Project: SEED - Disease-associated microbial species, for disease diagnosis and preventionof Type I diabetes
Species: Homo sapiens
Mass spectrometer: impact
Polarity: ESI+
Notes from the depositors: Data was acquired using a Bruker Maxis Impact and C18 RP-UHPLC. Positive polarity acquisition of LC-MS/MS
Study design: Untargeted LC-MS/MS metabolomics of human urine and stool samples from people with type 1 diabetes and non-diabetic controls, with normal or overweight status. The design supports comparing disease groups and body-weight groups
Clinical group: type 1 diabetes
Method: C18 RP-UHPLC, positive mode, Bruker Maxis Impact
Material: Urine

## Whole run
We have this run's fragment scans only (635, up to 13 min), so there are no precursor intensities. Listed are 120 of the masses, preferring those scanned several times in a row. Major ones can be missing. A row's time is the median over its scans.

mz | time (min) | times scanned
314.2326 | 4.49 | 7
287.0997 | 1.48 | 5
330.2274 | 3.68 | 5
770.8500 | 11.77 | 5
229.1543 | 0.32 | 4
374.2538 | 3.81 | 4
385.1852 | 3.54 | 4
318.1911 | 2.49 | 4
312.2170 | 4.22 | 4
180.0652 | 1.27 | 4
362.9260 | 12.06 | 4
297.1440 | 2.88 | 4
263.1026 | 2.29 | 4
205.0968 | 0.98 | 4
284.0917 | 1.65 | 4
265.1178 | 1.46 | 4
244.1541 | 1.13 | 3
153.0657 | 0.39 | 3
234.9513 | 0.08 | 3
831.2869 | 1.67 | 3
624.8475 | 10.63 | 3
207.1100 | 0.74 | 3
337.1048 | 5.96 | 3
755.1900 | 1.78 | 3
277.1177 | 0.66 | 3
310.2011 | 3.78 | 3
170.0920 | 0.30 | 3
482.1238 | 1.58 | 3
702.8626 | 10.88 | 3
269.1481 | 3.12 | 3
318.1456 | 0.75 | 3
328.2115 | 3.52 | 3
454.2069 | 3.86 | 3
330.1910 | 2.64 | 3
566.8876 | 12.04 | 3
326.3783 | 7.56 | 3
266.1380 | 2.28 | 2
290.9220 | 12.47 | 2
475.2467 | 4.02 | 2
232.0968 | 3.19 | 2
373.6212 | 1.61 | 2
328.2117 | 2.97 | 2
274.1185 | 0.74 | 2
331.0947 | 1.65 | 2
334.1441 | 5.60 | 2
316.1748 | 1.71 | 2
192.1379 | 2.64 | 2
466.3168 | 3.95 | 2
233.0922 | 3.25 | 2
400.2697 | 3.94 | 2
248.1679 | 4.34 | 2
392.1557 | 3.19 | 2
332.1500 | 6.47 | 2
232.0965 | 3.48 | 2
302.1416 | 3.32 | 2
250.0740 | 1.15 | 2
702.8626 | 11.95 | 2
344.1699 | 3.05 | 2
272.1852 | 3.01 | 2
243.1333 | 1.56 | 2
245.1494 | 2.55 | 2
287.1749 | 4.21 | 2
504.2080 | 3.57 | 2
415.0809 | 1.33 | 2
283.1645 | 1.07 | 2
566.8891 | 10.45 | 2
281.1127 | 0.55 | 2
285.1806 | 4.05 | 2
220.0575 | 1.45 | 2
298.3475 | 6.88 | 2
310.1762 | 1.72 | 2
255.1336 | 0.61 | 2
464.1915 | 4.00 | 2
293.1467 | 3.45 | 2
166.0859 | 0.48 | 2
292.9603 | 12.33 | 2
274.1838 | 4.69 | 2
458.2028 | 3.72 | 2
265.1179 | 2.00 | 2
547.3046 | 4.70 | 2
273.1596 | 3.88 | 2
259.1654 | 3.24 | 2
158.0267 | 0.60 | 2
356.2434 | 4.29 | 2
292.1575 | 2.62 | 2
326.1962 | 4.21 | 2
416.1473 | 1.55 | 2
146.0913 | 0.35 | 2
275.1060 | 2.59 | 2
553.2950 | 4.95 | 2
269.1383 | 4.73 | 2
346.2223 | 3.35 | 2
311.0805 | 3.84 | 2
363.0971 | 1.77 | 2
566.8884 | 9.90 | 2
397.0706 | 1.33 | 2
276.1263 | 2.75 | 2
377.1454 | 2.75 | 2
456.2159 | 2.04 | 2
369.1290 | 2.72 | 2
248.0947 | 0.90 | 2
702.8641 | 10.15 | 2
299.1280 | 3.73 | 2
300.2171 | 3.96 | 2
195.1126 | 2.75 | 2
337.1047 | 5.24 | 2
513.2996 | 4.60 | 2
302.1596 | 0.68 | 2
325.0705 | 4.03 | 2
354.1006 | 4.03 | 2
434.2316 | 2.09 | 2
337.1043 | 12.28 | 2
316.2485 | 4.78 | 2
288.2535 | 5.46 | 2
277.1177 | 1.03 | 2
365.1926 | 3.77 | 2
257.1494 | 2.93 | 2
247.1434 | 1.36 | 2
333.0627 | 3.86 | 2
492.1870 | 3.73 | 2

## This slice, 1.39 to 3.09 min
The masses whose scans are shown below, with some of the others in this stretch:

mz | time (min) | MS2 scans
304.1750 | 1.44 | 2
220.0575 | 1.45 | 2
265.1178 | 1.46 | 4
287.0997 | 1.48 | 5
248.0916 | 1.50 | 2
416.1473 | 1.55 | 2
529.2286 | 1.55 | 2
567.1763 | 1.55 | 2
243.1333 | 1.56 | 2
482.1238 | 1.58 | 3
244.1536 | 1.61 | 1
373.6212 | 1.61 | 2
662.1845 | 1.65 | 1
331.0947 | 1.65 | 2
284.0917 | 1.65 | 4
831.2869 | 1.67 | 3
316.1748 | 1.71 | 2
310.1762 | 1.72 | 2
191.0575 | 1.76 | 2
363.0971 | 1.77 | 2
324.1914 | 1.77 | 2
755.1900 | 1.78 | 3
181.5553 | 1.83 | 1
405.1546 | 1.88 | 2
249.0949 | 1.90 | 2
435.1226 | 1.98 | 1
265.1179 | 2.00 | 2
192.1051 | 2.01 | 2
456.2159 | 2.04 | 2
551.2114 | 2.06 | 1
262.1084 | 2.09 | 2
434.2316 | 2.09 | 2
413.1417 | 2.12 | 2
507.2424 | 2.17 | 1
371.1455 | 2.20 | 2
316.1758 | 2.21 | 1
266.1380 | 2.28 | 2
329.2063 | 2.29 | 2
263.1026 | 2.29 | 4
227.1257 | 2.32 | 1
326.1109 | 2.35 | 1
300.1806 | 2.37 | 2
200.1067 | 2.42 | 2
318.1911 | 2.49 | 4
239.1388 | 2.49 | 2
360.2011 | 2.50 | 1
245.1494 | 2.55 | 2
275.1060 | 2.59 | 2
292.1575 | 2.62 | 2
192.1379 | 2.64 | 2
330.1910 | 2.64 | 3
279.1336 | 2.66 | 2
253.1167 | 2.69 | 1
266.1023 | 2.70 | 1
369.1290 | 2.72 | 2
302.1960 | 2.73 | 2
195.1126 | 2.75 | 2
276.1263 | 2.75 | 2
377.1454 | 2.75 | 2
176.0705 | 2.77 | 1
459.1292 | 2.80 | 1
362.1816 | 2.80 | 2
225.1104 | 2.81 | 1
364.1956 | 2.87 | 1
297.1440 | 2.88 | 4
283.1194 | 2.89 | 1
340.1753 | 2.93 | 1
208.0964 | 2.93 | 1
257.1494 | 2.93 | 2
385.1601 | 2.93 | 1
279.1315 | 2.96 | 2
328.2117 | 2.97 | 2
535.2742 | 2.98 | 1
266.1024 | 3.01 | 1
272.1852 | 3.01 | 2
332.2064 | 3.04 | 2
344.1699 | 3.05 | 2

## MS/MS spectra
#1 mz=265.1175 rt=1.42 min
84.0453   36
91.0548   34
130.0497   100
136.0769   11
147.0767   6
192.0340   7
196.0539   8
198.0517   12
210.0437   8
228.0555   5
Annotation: C13H16N2O4, [M+H]+: Phenylacetylglutamine or an isomer (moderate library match). NC(=O)CCC(NC(=O)Cc1ccccc1)C(=O)O. Class: Carboxylic acids and derivatives.
Peak assignments: m/z 84.0453 C4H6NO+; m/z 91.0548 C7H7+; m/z 130.0497 C5H8NO3+; m/z 147.0767 C5H11N2O3+

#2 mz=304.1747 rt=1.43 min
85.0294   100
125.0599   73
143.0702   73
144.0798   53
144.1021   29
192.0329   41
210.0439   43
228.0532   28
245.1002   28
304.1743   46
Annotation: Lipid: CAR 7:1;O2 (C14H25NO6, [M+H]+).
Peak assignments: m/z 85.0294 C4H5O2+; m/z 125.0599 C7H9O2+; m/z 143.0702 C7H11O3+; m/z 144.0798 C10H10N+; m/z 144.1021 C7H14NO2+; m/z 304.1743 C14H26NO6+ (precursor)

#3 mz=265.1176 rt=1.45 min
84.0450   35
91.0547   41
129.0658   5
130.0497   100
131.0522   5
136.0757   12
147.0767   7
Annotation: Neutral formula C13H16N2O4 ([M+H]+); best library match Phenylacetylglutamine, SMILES NC(=O)CCC(NC(=O)Cc1ccccc1)C(=O)O.
Peak assignments: m/z 84.0450 C4H6NO+; m/z 91.0547 C7H7+ benzyl/tropylium; m/z 129.0658 C5H9N2O2+; m/z 130.0497 C5H8NO3+ (piece *C(CCC(N)=O)C(=O)O); m/z 136.0757 C8H10NO+ (piece *NC(=O)Cc1ccccc1); m/z 147.0767 C5H11N2O3+ (piece *NC(CCC(N)=O)C(=O)O)

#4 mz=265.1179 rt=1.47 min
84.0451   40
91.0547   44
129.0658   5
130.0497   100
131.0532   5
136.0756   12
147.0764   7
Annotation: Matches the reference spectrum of Phenylacetylglutamine. Formula C13H16N2O4, ion [M+H]+, structure NC(=O)CCC(NC(=O)Cc1ccccc1)C(=O)O. Belongs to Carboxylic acids and derivatives.
Peak assignments: m/z 84.0451 C4H6NO+; m/z 91.0547 C7H7+ benzyl/tropylium; m/z 129.0658 C5H9N2O2+; m/z 130.0497 C5H8NO3+ (piece *C(CCC(N)=O)C(=O)O); m/z 136.0756 C8H10NO+ (piece *NC(=O)Cc1ccccc1); m/z 147.0764 C5H11N2O3+ (piece *NC(CCC(N)=O)C(=O)O)

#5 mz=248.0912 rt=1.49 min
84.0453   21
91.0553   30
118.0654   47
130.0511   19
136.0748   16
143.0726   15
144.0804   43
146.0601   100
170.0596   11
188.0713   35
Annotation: C13H14NO4+; most likely C13H13NO4 as [M+H]+. No structure assigned.
Peak assignments: m/z 84.0453 C4H6NO+; m/z 91.0553 C7H7+; m/z 118.0654 C8H8N+; m/z 136.0748 C8H10NO+; m/z 143.0726 C10H9N+•; m/z 144.0804 C10H10N+; m/z 146.0601 C9H8NO+; m/z 170.0596 C11H8NO+ (loss of C2H6O3); m/z 188.0713 C11H10NO2+ (loss of C2H4O2)

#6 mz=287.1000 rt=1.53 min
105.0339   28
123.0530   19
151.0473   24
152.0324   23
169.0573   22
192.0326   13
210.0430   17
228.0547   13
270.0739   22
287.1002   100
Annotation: Appears at about the same time as scan 3, and together they fit one molecule, C13H16N2O4, as [M+H]+ there and [M+Na]+ here. Phenylacetylglutamine, NC(=O)CCC(NC(=O)Cc1ccccc1)C(=O)O; C13H16N2O4, [M+Na]+. No standard was run. Likely class: Carboxylic acids and derivatives.
Ranked candidates for C13H16N2O4 [M+Na]+: Phenylacetylglutamine, NC(=O)CCC(NC(=O)Cc1ccccc1)C(=O)O, p=0.92; other, p=0.08
Peak assignments: m/z 105.0339 C7H5O+; m/z 123.0530 C4H8N2NaO+; m/z 151.0473 C5H8N2NaO2+; m/z 152.0324 C5H7NNaO3+; m/z 270.0739 C13H13NNaO4+ (loss of NH3); m/z 287.1002 C13H16N2NaO4+ (precursor)

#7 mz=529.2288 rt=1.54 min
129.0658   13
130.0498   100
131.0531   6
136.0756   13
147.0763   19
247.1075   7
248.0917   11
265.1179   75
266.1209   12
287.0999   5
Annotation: Composition C26H33N4O8+; not identified further.
Peak assignments: m/z 129.0658 C5H9N2O2+; m/z 130.0498 C5H8NO3+; m/z 136.0756 C8H10NO+; m/z 147.0763 C5H11N2O3+; m/z 247.1075 C13H15N2O3+; m/z 248.0917 C13H14NO4+; m/z 265.1179 C13H17N2O4+

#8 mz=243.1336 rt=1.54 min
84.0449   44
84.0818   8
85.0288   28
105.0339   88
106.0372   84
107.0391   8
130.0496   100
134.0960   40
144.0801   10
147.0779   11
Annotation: C11H19N2O4+; most likely C11H18N2O4 as [M+H]+. No structure assigned. Likely class: Carboxylic acids and derivatives.
Peak assignments: m/z 84.0449 C4H6NO+; m/z 84.0818 C5H10N+; m/z 85.0288 C4H5O2+; m/z 105.0339 C7H5O+; m/z 130.0496 C5H8NO3+; m/z 134.0960 C9H12N+; m/z 144.0801 C10H10N+

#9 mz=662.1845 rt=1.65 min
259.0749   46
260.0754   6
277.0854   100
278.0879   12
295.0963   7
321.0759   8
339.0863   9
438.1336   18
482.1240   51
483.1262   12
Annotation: Formula candidates: C27H37NO16P+, score 0.13. Neutral losses: C6H12O6 to 482.1240.

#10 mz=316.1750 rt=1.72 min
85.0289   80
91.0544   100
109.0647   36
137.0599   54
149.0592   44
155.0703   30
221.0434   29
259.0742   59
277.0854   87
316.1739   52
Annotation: Lipid: CAR 8:2;O2 (C15H25NO6, [M+H]+).
Peak assignments: m/z 85.0289 C4H5O2+; m/z 91.0544 C7H7+; m/z 109.0647 C7H9O+; m/z 137.0599 C8H9O2+; m/z 149.0592 C9H9O2+; m/z 155.0703 C8H11O3+; m/z 316.1739 C15H26NO6+ (precursor)

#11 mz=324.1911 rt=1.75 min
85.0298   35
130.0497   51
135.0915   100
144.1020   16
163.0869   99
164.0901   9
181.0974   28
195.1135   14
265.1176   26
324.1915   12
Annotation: Best ion formula, uncertain: C16H26N3O4+.
Peak assignments: m/z 130.0497 C5H8NO3+; m/z 135.0915 C8H11N2+; m/z 144.1020 C7H14NO2+; m/z 163.0869 C9H11N2O+; m/z 181.0974 C9H13N2O2+; m/z 195.1135 C10H15N2O2+; m/z 265.1176 C13H17N2O4+ (loss of C3H9N); m/z 324.1915 C16H26N3O4+ (precursor)

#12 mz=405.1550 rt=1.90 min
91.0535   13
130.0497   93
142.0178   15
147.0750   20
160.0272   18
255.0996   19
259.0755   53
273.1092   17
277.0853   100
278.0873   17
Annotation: By mass alone: 130.0497 C5H8NO3+, 91.0535 C7H7+.

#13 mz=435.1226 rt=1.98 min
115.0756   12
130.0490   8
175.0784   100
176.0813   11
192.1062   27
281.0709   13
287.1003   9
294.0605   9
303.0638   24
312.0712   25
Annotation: Composition C15H20N6NaO8+; not identified further. This ion alone may not settle the call.

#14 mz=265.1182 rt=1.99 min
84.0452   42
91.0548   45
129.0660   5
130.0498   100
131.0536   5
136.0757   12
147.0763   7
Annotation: Level 2: Phenylacetylglutamine | C13H16N2O4 | [M+H]+ | NC(=O)CCC(NC(=O)Cc1ccccc1)C(=O)O. Belongs to Carboxylic acids and derivatives.
Peak assignments: m/z 84.0452 C4H6NO+; m/z 91.0548 C7H7+ benzyl/tropylium; m/z 129.0660 C5H9N2O2+; m/z 130.0498 C5H8NO3+ (piece *C(CCC(N)=O)C(=O)O); m/z 136.0757 C8H10NO+ (piece *NC(=O)Cc1ccccc1); m/z 147.0763 C5H11N2O3+ (piece *NC(CCC(N)=O)C(=O)O)

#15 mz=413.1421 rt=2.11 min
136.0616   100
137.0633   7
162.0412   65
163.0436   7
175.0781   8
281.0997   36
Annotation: N6-Threonylcarbamoyladenosine, C15H20N6O8, [M+H]+, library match (level 2). SMILES CC(O)C(NC(=O)Nc1ncnc2c1ncn2C1OC(CO)C(O)C1O)C(=O)O.
Peak assignments: m/z 136.0616 C5H6N5+ protonated adenine; m/z 162.0412 C6H4N5O+; m/z 281.0997 C10H13N6O4+ (piece *n1cnc2c(NC(=O)NC(C(=O)O)C(C)O)ncnc21)

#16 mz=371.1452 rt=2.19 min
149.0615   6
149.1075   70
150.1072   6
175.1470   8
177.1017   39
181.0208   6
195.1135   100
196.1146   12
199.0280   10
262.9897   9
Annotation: Neutral losses: C6H8O6 to 195.1135. By mass alone: 149.1075 C9H13N2+.

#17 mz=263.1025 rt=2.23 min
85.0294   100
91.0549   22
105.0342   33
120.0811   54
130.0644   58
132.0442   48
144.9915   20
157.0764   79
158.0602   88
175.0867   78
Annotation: C13H15N2O4+; most likely C13H14N2O4 as [M+H]+. No structure assigned.
Peak assignments: m/z 85.0294 C4H5O2+; m/z 91.0549 C7H7+; m/z 105.0342 C7H5O+; m/z 120.0811 C8H10N+; m/z 130.0644 C9H8N+; m/z 132.0442 C8H6NO+; m/z 157.0764 C10H9N2+; m/z 158.0602 C10H8NO+; m/z 175.0867 C10H11N2O+ (loss of C3H4O3)

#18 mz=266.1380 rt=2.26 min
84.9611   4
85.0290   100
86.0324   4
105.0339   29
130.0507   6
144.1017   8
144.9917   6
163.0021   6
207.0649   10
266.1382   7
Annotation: Composition C14H20NO4+; not identified further. Likely class: Benzene and substituted derivatives.
Peak assignments: m/z 85.0290 C4H5O2+; m/z 105.0339 C7H5O+; m/z 130.0507 C5H8NO3+; m/z 144.1017 C7H14NO2+; m/z 207.0649 C11H11O4+ (loss of C3H9N); m/z 266.1382 C14H20NO4+ (precursor)

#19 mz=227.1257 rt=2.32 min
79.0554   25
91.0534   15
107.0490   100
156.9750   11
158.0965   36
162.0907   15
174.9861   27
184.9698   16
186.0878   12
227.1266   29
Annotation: By mass alone: 158.0965 C11H12N+.

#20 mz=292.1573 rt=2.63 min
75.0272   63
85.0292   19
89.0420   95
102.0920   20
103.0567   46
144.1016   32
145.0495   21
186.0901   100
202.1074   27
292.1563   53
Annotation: Best ion formula, uncertain: C13H26NO4S+. A better scan would help confirm this.
Peak assignments: m/z 75.0272 C3H7S+; m/z 85.0292 C4H5O2+; m/z 89.0420 C4H9S+; m/z 102.0920 C5H12NO+; m/z 103.0567 C5H11S+; m/z 144.1016 C7H14NO2+; m/z 145.0495 C6H9O4+; m/z 202.1074 C9H16NO4+ (loss of C4H10S); m/z 292.1563 C13H26NO4S+ (precursor)

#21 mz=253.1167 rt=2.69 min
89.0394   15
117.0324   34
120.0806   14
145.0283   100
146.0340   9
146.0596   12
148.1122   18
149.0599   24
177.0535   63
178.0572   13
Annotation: Best ion formula, uncertain: C12H17N2O4+.
Peak assignments: m/z 89.0394 C7H5+; m/z 120.0806 C8H10N+; m/z 145.0283 C9H5O2+; m/z 146.0596 C9H8NO+; m/z 148.1122 C10H14N+; m/z 149.0599 C9H9O2+

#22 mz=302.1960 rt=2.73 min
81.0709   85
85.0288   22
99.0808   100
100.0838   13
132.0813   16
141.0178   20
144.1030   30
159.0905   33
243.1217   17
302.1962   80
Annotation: Best ion formula, uncertain: C15H28NO5+.
Peak assignments: m/z 81.0709 C6H9+; m/z 85.0288 C4H5O2+; m/z 99.0808 C6H11O+; m/z 132.0813 C9H10N+; m/z 141.0178 C6H5O4+; m/z 144.1030 C7H14NO2+; m/z 243.1217 C12H19O5+ (loss of C3H9N); m/z 302.1962 C15H28NO5+ (precursor)

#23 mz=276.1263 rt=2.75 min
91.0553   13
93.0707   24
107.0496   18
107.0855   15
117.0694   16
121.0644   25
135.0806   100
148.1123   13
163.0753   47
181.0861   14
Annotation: Best ion formula, uncertain: C12H22NO4S+.
Peak assignments: m/z 91.0553 C7H7+; m/z 93.0707 C7H9+; m/z 107.0496 C7H7O+; m/z 107.0855 C8H11+; m/z 117.0694 C9H9+; m/z 121.0644 C8H9O+; m/z 135.0806 C9H11O+; m/z 163.0753 C10H11O2+; m/z 181.0861 C10H13O3+

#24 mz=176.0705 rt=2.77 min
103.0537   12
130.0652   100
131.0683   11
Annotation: Tentatively Indole-3-acetic acid, O=C(O)Cc1c[nH]c2ccccc12 (C10H9NO2, [M+H]+). Likely class: Indoles and derivatives.
Ranked candidates for C10H9NO2 [M+H]+: Indole-3-acetic acid, O=C(O)Cc1c[nH]c2ccccc12, p=0.53; other, p=0.47
Peak assignments: m/z 103.0537 C8H7+ (loss of C2H3NO2); m/z 130.0652 C9H8N+ (loss of CH2O2)

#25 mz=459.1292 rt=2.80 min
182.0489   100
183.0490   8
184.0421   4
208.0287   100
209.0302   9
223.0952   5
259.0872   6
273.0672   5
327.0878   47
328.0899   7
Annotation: [M+H]+ of C16H22N6O8S, probably CSc1nc(NC(=O)NC(C(=O)O)C(C)O)c2ncn(C3OC(CO)C(O)C3O)c2n1. Likely class: Purine nucleosides.
Ranked candidates for C16H22N6O8S [M+H]+: CSc1nc(NC(=O)NC(C(=O)O)C(C)O)c2ncn(C3OC(CO)C(O)C3O)c2n1, p=0.72; other, p=0.28
Peak assignments: m/z 184.0421 C8H10NO2S+; m/z 327.0878 C11H15N6O4S+ (piece *n1cnc2c(NC(=O)NC(C(=O)O)C(C)O)nc(SC)nc21)

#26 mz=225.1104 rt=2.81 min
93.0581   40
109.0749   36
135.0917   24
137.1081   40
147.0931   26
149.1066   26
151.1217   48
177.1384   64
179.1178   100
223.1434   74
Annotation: Best ion formula, uncertain: C10H18NaO4+. A better scan would help confirm this. Much of the strong signal is not assigned to this ion.

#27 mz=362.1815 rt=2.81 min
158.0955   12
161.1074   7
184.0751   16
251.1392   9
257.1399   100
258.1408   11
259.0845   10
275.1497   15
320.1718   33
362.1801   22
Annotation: Formula candidates: C17H24N5O4+, score 0.41. Neutral losses: C2H2O to 320.1718. By mass alone: 161.1074 C10H13N2+.

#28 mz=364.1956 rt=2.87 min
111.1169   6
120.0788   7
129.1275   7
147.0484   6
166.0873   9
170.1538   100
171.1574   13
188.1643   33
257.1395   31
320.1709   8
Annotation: Best ion formula, uncertain: C16H30NO8+.
Peak assignments: m/z 111.1169 C8H15+; m/z 129.1275 C8H17O+; m/z 166.0873 C9H12NO2+; m/z 170.1538 C10H20NO+; m/z 188.1643 C10H22NO2+; m/z 257.1395 C13H21O5+; m/z 320.1709 C14H26NO7+ (loss of C2H4O)

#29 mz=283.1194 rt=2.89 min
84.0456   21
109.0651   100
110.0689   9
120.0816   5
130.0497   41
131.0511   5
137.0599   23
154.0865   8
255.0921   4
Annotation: Formula candidates: C15H15N4O2+, score 0.22. By mass alone: 120.0816 C8H10N+, 109.0651 C7H9O+.

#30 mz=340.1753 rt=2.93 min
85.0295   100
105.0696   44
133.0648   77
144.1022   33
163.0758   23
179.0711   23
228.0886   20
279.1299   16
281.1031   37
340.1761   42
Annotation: Composition C17H26NO6+; not identified further. Likely class: Fatty Acyls.
Peak assignments: m/z 105.0696 C8H9+; m/z 133.0648 C9H9O+; m/z 144.1022 C7H14NO2+; m/z 163.0758 C10H11O2+; m/z 179.0711 C10H11O3+; m/z 281.1031 C14H17O6+ (loss of C3H9N); m/z 340.1761 C17H26NO6+ (precursor)

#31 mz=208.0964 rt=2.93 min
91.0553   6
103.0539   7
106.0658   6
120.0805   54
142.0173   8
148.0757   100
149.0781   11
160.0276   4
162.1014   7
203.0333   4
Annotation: C11H14NO3+; most likely C11H13NO3 as [M+H]+. No structure assigned.
Peak assignments: m/z 91.0553 C7H7+; m/z 103.0539 C8H7+; m/z 106.0658 C7H8N+; m/z 120.0805 C8H10N+ (loss of C3H4O3); m/z 148.0757 C9H10NO+ (loss of C2H4O2)

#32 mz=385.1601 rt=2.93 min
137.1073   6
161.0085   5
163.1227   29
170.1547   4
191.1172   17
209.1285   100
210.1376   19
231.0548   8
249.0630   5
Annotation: Neutral losses: C6H8O6 to 209.1285. By mass alone: 163.1227 C10H15N2+, 137.1073 C8H13N2+.

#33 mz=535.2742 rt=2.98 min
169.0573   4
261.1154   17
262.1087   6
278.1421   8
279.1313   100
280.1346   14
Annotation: Best ion formula, uncertain: C24H40N4NaO8+. Likely class: Carboxylic acids and derivatives.
Peak assignments: m/z 262.1087 C14H16NO4+

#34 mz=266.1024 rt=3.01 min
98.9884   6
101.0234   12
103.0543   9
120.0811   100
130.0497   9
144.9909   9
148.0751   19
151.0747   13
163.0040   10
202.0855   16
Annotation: C13H16NO5+; most likely C13H15NO5 as [M+H]+. No structure assigned. Likely class: Carboxylic acids and derivatives.
Ranked candidates for C13H15NO5 [M+H]+: N-succinyl-phenylalanine, O=C(O)CCC(=O)NC(Cc1ccccc1)C(=O)O, p=0.43; CC(C(=O)O)C(=O)NC(Cc1ccccc1)C(=O)O, p=0.06; other, p=0.51
Peak assignments: m/z 101.0234 C4H5O3+; m/z 103.0543 C8H7+; m/z 120.0811 C8H10N+; m/z 130.0497 C5H8NO3+; m/z 148.0751 C9H10NO+; m/z 151.0747 C9H11O2+; m/z 202.0855 C12H12NO2+ (loss of CH2O2 + H2O)

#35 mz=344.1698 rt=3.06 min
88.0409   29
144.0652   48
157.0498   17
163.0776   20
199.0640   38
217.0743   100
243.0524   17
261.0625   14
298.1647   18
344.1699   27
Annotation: Composition C16H26NO7+; not identified further. A better scan would help confirm this. Much of the strong signal is not assigned to this ion.

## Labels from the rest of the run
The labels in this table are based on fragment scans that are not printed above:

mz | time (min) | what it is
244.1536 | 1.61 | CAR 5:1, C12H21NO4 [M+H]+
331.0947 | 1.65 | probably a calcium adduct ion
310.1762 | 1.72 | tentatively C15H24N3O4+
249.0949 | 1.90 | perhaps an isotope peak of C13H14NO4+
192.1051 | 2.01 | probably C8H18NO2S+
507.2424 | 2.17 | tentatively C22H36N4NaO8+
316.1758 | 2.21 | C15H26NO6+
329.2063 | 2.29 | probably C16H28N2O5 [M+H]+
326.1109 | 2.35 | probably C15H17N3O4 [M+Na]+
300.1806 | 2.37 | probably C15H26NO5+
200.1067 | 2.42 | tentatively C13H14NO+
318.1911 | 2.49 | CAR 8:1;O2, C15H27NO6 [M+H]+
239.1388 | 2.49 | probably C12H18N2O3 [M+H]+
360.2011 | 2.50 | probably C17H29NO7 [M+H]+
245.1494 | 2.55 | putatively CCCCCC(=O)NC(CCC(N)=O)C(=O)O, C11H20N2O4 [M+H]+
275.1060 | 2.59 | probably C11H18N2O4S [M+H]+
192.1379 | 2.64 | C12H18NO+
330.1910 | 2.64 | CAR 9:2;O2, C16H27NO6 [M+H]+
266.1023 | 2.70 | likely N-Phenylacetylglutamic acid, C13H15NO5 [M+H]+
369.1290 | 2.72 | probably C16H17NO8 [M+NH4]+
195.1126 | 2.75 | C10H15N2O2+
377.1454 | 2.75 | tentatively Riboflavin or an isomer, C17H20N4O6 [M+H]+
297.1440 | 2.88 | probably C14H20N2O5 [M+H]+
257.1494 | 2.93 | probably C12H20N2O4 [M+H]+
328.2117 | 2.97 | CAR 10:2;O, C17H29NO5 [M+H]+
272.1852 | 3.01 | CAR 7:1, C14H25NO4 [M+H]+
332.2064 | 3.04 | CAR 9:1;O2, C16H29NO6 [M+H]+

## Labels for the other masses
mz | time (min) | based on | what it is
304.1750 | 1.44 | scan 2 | CAR 7:1;O2, C14H25NO6 [M+H]+
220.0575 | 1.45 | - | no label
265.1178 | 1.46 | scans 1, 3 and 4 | putatively Phenylacetylglutamine, C13H16N2O4 [M+H]+
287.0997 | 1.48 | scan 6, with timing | probably [M+Na]+ of the molecule that gives 265.1178 (putatively Phenylacetylglutamine)
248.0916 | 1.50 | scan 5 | probably C13H13NO4 [M+H]+
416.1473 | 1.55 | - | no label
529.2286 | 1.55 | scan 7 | C26H33N4O8+
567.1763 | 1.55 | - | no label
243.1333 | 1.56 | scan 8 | probably C11H18N2O4 [M+H]+
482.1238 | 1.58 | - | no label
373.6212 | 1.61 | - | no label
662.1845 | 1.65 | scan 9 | no label
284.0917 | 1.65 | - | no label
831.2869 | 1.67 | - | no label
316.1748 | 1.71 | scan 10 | CAR 8:2;O2, C15H25NO6 [M+H]+
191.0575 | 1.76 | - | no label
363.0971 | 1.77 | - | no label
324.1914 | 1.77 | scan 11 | tentatively C16H26N3O4+
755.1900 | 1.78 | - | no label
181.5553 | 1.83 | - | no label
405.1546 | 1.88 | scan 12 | no label
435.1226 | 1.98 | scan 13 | probably C15H20N6NaO8+
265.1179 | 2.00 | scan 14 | putatively Phenylacetylglutamine, C13H16N2O4 [M+H]+
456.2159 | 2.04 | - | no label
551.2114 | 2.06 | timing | probably [2M+Na]+ of the molecule that gives 265.1179 (putatively Phenylacetylglutamine)
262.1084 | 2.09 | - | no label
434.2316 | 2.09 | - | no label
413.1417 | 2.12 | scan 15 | putatively N6-Threonylcarbamoyladenosine, C15H20N6O8 [M+H]+
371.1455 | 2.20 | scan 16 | no label
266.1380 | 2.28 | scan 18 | C14H20NO4+
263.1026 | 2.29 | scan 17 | probably C13H14N2O4 [M+H]+
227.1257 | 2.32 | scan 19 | no label
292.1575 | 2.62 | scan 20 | tentatively C13H26NO4S+
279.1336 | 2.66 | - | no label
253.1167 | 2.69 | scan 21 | tentatively C12H17N2O4+
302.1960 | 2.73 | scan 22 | tentatively C15H28NO5+
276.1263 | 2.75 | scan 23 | tentatively C12H22NO4S+
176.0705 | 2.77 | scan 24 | tentatively Indole-3-acetic acid, C10H9NO2 [M+H]+
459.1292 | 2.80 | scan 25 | likely CSc1nc(NC(=O)NC(C(=O)O)C(C)O)c2ncn(C3OC(CO)C(O)C3O)c2n1, C16H22N6O8S [M+H]+
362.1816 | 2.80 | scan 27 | no label
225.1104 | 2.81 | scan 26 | tentatively C10H18NaO4+ (the spectrum may be mixed)
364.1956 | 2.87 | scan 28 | tentatively C16H30NO8+
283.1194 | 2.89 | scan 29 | no label
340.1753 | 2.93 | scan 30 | C17H26NO6+
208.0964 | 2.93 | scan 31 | probably C11H13NO3 [M+H]+
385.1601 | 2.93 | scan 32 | no label
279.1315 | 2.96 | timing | probably [M+Na]+ of the molecule that gives 257.1494 (C12H20N2O4)
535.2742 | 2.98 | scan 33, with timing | probably [2M+Na]+ of the molecule that gives 257.1494 (C12H20N2O4)
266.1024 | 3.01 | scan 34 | probably C13H15NO5 [M+H]+
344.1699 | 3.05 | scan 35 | probably C16H26NO7+ (the spectrum may be mixed)

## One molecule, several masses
- At 1.46 min, 2 masses probably come from one molecule, putatively Phenylacetylglutamine (C13H16N2O4): 265.1178 [M+H]+ and 287.0997 [M+Na]+.
- At 2.00 min, 2 masses probably come from one molecule, putatively Phenylacetylglutamine (C13H16N2O4): 265.1179 [M+H]+ and 551.2114 [2M+Na]+.
- At 2.93 min, 3 masses probably come from one molecule, C12H20N2O4: 257.1494 [M+H]+, 279.1315 [M+Na]+ and 535.2742 [2M+Na]+.